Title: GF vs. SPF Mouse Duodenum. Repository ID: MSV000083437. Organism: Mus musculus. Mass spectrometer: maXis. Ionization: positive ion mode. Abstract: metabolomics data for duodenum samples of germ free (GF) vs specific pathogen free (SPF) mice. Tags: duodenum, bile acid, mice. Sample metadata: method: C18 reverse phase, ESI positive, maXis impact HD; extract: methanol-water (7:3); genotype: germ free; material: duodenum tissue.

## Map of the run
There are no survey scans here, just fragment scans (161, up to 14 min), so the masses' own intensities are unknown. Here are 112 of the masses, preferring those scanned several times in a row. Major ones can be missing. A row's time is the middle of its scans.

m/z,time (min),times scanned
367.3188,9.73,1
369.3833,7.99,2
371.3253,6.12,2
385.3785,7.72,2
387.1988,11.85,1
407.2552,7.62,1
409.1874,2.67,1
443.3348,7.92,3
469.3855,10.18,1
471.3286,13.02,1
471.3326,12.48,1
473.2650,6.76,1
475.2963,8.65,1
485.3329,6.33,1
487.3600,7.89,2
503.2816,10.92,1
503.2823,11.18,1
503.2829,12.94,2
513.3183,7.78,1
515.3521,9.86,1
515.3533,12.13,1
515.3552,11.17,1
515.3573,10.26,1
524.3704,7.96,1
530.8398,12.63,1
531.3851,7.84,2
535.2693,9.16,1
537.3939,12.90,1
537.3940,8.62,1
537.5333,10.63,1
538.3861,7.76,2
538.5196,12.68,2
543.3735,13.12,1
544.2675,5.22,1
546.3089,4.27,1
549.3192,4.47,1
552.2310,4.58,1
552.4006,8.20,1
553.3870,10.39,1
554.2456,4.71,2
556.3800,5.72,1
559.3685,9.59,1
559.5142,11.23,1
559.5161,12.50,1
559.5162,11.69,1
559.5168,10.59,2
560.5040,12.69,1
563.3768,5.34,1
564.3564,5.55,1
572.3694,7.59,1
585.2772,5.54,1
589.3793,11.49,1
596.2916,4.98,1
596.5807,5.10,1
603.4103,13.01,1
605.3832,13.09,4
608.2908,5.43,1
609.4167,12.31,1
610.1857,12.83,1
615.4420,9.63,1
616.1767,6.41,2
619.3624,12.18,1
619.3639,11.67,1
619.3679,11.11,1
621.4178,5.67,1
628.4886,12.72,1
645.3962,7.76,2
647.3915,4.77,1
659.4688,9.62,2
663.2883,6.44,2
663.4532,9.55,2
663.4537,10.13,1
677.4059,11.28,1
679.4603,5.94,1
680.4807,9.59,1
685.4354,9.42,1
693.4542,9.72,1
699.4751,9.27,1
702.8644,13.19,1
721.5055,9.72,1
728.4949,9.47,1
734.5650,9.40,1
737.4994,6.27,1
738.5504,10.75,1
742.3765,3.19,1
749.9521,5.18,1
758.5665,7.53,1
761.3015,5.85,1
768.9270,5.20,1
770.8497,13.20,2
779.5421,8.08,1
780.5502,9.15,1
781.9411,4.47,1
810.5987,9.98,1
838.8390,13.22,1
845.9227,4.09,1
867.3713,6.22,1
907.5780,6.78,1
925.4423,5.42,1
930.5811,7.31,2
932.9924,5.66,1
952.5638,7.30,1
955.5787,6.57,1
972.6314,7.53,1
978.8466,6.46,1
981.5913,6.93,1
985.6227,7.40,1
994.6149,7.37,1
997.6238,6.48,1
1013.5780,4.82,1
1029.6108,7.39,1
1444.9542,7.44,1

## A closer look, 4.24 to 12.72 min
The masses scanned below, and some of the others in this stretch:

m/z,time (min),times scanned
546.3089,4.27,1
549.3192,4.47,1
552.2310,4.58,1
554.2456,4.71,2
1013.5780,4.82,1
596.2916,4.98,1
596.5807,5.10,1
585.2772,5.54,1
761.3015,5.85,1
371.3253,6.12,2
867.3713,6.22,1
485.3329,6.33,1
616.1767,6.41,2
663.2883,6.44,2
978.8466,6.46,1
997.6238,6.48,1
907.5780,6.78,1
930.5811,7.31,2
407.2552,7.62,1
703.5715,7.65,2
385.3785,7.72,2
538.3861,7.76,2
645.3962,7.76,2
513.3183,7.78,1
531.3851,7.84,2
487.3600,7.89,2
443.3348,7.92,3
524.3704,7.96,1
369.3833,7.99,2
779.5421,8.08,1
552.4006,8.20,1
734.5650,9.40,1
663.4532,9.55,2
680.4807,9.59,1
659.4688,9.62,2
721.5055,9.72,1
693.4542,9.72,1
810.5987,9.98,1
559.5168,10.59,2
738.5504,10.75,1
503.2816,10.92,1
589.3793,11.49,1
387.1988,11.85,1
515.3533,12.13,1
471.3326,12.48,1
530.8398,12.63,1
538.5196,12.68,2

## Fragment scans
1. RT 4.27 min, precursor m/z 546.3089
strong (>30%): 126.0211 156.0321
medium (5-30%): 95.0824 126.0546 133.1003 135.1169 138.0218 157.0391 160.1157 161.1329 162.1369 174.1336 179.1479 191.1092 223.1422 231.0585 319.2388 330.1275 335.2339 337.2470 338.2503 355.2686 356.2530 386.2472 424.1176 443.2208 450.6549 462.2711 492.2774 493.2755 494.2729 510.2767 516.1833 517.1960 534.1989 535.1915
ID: Ion formula C27H48NO8S+; adduct and structure open. Confidence 0.92.
Chance of each structure for C27H47NO8S [M+H]+:
CC(CCC(=O)NC(CO)CS(=O)(=O)O)C1CCC2C3C(O)CC4CC(O)CCC4(C)C3CC(O)C12C 0.14
other 0.86
Peaks:
126.0211 C2H8NO3S+
126.0546 C6H8NO2+
133.1003 C10H13+
135.1169 C10H15+
138.0218 C3H8NO3S+
156.0321 C3H10NO4S+
160.1157 C8H18NS+
161.1329 C12H17+
191.1092 C9H19O2S+
338.2503 C20H36NOS+
356.2530 C24H36S+•
492.2774 C27H42NO5S+ loss of 3 H2O

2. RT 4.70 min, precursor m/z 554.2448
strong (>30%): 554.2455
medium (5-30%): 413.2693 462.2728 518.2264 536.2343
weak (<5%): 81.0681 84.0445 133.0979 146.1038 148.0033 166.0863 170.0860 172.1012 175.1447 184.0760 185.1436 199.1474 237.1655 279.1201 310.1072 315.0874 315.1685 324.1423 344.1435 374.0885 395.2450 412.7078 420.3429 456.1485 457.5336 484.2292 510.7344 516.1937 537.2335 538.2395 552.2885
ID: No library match. No confident formula. Mass differences fit H2O to 536.2343. Fragments with one fitting formula: 84.0445 C4H6NO+. Commonly read as 84.0445 (glutamate or glutamine fragment), though other structures fit.

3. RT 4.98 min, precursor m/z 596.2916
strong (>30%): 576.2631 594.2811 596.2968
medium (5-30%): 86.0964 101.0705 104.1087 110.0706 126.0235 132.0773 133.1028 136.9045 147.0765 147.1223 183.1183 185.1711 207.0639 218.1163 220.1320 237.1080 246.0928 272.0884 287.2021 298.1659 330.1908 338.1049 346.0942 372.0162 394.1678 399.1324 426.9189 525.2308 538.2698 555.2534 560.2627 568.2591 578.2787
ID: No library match. No confident formula. Mass differences fit C2H4 to 568.2591. Fragments with one fitting formula: 147.0765 C5H11N2O3+, 110.0706 C5H8N3+, 101.0705 C4H9N2O+, 86.0964 C5H12N+. Commonly read as 110.0706 (histidine immonium), 86.0964 (leucine or isoleucine immonium), though other structures fit.

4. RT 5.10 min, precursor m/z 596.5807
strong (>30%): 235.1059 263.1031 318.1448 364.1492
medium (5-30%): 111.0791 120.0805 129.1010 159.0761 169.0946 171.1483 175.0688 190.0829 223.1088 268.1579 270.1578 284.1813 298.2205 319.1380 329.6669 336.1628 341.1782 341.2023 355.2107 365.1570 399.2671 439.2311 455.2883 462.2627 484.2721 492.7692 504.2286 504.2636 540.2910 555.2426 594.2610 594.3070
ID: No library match. No confident formula. Fragments with one fitting formula: 159.0761 C6H11N2O3+, 120.0805 C8H10N+. Commonly read as 120.0805 (phenylalanine immonium), though other structures fit.

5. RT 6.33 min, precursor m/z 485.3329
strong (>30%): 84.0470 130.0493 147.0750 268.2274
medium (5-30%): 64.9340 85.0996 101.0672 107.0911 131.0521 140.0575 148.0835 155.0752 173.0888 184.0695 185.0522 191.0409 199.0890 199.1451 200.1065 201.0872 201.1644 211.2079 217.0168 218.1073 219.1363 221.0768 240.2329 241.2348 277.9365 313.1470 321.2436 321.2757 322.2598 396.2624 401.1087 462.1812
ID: Best ion formula, uncertain: C24H45N4O6+. Confidence 0.60.
Chance of each structure for C24H44N4O6 [M+H]+:
CCCCCCCCCCCCCC(=O)NCC(=O)NC(C)C(=O)NC(CCC(N)=O)C(=O)O 0.19
CCCCCCCCCCCCCC(=O)NC(C)C(=O)NCC(=O)NC(CCC(N)=O)C(=O)O 0.09
CC(C)CCCCCCCCCC(=O)NC(C)C(=O)NC(C)C(=O)NC(CCC(N)=O)C(=O)O (in silico) 0.03
other 0.69
Peaks:
130.0493 C5H8NO3+
140.0575 C6H8N2O2+•
191.0409 C4H7N4O5+
200.1065 C13H14NO+
201.0872 C8H13N2O4+
201.1644 C15H21+
219.1363 C12H17N3O+•
221.0768 C7H13N2O6+
240.2329 C15H30NO+
268.2274 C16H30NO2+
321.2436 C20H33O3+
321.2757 C16H37N2O4+
322.2598 C16H36NO5+
396.2624 C21H36N2O5+•

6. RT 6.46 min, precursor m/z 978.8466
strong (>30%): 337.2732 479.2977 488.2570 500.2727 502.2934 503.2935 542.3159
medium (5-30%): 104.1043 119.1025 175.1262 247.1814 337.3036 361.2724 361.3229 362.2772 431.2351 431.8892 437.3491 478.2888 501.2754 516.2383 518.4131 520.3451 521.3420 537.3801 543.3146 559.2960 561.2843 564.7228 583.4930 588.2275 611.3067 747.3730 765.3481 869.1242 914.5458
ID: Ion formula C63H112NO6+; adduct and structure open.

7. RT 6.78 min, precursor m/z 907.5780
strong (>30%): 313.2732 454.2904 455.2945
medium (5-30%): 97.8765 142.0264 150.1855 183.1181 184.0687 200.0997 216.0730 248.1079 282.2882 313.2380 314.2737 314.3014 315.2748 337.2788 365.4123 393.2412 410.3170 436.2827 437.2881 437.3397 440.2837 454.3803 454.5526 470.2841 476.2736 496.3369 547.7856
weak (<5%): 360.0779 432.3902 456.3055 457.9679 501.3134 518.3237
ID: Best ion formula, uncertain: C42H89N2O14P2+. Confidence 0.77.
Peaks:
142.0264 C2H9NO4P+
248.1079 C17H14NO+
313.2380 C18H33O4+
313.2732 C19H37O3+

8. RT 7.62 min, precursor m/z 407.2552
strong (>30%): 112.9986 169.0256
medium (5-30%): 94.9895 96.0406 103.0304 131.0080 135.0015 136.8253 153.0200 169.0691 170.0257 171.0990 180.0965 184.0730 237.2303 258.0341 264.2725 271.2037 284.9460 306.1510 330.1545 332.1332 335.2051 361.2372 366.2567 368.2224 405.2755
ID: Best ion formula, uncertain: C20H40O6P+. Another ion of the same compound would help confirm this.

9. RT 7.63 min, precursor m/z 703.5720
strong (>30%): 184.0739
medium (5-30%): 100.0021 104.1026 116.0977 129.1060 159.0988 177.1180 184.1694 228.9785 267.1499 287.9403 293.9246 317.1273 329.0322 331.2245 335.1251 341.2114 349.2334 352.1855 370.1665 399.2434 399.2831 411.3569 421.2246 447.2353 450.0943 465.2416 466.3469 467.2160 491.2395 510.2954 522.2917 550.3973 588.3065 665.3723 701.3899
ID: Level 3: SM 34:1;O2 | C39H79N2O6P | [M+H]+.
Peaks:
100.0021 C3H2NO3+
184.0739 C5H15NO4P+
184.1694 C11H22NO+
341.2114 C22H29O3+
411.3569 C24H47N2O3+

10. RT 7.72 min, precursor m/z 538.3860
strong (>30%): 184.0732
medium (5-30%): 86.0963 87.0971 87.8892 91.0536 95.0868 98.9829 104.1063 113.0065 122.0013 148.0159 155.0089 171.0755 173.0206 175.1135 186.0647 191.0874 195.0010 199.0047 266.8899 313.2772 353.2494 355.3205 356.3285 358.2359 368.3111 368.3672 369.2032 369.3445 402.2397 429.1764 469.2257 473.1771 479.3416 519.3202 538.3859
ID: [M+H]+ of LPC 19:0, C27H56NO7P (rule-based lipid annotation).
Peaks:
86.0963 C5H12N+
91.0536 C7H7+
104.1063 C5H14NO+
148.0159 C4H7NO3P+
173.0206 C3H10O6P+
184.0732 C5H15NO4P+
355.3205 C22H43O3+
358.2359 C15H37NO6P+
369.2032 C16H34O7P+
538.3859 C27H57NO7P+ precursor

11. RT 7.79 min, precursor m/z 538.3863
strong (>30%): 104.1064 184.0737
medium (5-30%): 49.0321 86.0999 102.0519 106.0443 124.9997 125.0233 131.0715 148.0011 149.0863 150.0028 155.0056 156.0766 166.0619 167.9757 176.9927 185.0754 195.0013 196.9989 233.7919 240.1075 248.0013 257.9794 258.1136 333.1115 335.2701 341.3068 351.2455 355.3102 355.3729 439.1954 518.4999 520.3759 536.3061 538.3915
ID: [M+H]+ of LPC 19:0, C27H56NO7P (rule-based lipid annotation).
Peaks:
104.1064 C5H14NO+
124.9997 C2H6O4P+
125.0233 C6H5O3+
166.0619 C5H13NO3P+
184.0737 C5H15NO4P+
335.2701 C18H40O3P+
341.3068 C24H39N+•
520.3759 C27H55NO6P+ loss of H2O
538.3915 C27H57NO7P+ precursor

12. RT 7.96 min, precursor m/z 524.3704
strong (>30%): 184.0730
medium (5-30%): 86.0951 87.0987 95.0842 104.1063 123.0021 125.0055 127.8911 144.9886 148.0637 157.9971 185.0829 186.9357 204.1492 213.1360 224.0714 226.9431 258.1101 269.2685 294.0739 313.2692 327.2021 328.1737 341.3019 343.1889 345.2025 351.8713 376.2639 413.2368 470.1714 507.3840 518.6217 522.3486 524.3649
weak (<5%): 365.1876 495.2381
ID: LPC 18:0, C26H54NO7P, [M+H]+; lysophosphatidylcholine by its class-specific fragments.
Peaks:
104.1063 C5H14NO+
184.0730 C5H15NO4P+
258.1101 C8H21NO6P+
343.1889 C14H32O7P+
345.2025 C14H34O7P+
524.3649 C26H55NO7P+ precursor

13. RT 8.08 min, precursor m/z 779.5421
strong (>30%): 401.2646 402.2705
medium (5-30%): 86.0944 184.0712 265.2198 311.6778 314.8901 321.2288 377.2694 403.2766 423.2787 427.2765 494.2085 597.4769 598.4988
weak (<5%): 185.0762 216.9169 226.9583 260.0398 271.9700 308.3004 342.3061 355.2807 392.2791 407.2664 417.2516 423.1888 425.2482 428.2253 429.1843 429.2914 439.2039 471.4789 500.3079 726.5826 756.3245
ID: Best ion formula, uncertain: C46H76NaO8+. Confidence 0.83.
Peaks:
355.2807 C19H40NaO4+
377.2694 C23H37O4+
401.2646 C23H38NaO4+
425.2482 C30H33O2+
471.4789 C30H63O3+

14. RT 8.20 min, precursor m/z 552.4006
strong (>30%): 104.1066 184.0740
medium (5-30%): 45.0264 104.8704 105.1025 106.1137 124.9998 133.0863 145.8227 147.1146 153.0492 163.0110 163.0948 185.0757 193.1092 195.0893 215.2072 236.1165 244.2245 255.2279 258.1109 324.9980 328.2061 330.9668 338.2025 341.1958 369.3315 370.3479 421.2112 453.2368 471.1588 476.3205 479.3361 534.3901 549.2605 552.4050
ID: lysophosphatidylcholine; LPC 20:0; C28H58NO7P; [M+H]+.
Peaks:
104.1066 C5H14NO+
124.9998 C2H6O4P+
184.0740 C5H15NO4P+
258.1109 C8H21NO6P+
370.3479 C26H44N+
534.3901 C28H57NO6P+ loss of H2O
552.4050 C28H59NO7P+ precursor

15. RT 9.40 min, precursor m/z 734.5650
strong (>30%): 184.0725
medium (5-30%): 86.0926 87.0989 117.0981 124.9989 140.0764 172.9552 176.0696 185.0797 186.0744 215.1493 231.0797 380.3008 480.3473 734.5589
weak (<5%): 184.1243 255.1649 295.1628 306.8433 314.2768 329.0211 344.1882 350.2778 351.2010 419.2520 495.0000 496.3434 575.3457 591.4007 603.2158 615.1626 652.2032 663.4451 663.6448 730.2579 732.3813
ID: phosphatidylcholine; PC 32:0; C40H80NO8P; [M+H]+.
Peaks:
124.9989 C2H6O4P+
176.0696 C10H10NO2+
184.0725 C5H15NO4P+

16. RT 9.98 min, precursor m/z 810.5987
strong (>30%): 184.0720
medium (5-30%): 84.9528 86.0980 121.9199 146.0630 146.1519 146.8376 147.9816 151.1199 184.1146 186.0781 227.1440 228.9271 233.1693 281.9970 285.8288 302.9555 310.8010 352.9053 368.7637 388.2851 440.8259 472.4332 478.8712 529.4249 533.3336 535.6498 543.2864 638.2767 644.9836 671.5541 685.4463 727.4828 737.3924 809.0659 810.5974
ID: Lipid: PC 38:4 (C46H84NO8P, [M+H]+).
Peaks:
227.1440 C16H19O+
388.2851 C24H38NO3+
529.4249 C34H57O4+
671.5541 C43H76O3P+
810.5974 C46H85NO8P+ precursor

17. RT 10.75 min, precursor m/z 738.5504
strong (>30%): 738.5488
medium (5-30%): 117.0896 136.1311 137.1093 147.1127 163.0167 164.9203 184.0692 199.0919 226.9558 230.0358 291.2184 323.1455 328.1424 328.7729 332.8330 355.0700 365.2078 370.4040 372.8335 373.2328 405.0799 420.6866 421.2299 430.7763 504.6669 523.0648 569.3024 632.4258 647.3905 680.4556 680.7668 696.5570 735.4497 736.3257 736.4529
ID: Best ion formula, uncertain: C40H77NNaO9+. Another ion of the same compound would help confirm this.

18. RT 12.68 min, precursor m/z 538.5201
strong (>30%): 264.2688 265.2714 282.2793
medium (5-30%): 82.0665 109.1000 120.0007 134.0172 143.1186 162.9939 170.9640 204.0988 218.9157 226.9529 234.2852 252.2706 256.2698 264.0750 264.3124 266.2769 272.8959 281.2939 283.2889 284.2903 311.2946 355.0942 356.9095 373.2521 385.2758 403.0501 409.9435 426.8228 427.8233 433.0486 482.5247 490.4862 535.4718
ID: Level 3: Cer 18:1;O2/16:0 | C34H67NO3 | [M+H]+.
Peaks:
264.2688 C18H34N+
282.2793 C18H36NO+
311.2946 C20H39O2+

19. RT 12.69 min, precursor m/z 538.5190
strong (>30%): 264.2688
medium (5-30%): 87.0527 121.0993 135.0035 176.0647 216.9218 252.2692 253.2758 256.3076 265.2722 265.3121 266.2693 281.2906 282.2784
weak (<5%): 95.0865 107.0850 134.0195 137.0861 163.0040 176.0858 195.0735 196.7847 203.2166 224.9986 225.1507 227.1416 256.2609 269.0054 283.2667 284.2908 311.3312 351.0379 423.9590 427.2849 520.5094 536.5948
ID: The fragments point to ceramide: Cer 18:1;O2/16:0, C34H67NO3, [M+H]+.
Peaks:
252.2692 C17H34N+
264.2688 C18H34N+
282.2784 C18H36NO+
311.3312 C21H43O+
520.5094 C34H66NO2+ loss of H2O

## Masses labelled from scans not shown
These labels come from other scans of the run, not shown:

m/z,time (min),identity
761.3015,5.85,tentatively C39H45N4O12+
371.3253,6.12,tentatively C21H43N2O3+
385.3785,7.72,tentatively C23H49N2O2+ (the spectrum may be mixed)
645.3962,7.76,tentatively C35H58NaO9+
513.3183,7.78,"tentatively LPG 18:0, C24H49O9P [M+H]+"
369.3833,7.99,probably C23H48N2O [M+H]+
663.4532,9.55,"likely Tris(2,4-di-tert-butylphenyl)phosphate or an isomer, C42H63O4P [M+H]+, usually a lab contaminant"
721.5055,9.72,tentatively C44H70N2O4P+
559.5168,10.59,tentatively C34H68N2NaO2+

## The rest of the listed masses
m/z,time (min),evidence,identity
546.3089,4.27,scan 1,C27H48NO8S+
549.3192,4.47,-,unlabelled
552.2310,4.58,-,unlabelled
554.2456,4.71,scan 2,unlabelled
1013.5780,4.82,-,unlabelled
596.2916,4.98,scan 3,unlabelled
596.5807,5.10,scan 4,unlabelled
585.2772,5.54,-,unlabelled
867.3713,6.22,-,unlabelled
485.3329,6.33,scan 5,tentatively C24H45N4O6+
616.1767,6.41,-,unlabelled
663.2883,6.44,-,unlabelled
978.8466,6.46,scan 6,probably C63H112NO6+
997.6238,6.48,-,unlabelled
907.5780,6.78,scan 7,tentatively C42H89N2O14P2+
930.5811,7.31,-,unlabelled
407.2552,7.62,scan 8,tentatively C20H40O6P+
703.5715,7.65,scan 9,"SM 34:1;O2, C39H79N2O6P [M+H]+"
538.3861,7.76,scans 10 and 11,"LPC 19:0, C27H56NO7P [M+H]+"
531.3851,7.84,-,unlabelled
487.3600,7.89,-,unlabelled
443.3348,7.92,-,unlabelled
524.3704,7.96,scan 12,"LPC 18:0, C26H54NO7P [M+H]+"
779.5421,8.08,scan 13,tentatively C46H76NaO8+
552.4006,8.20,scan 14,"LPC 20:0, C28H58NO7P [M+H]+"
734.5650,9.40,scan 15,"PC 32:0, C40H80NO8P [M+H]+"
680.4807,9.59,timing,"probably [M+NH4]+ of the molecule that gives 663.4532 (likely Tris(2,4-di-tert-butylphenyl)phosphate or an isomer), usually a lab contaminant"
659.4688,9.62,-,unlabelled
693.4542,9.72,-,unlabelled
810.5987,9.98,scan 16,"PC 38:4, C46H84NO8P [M+H]+"
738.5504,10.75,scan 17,tentatively C40H77NNaO9+
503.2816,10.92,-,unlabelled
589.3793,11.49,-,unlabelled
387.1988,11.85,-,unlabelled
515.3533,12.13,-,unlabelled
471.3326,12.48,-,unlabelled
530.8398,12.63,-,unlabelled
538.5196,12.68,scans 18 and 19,"Cer 18:1;O2/16:0, C34H67NO3 [M+H]+"

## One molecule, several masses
- At 9.55 min, 2 masses probably come from one molecule, likely Tris(2,4-di-tert-butylphenyl)phosphate or an isomer (C42H63O4P), usually a lab contaminant: 663.4532 [M+H]+ and 680.4807 [M+NH4]+.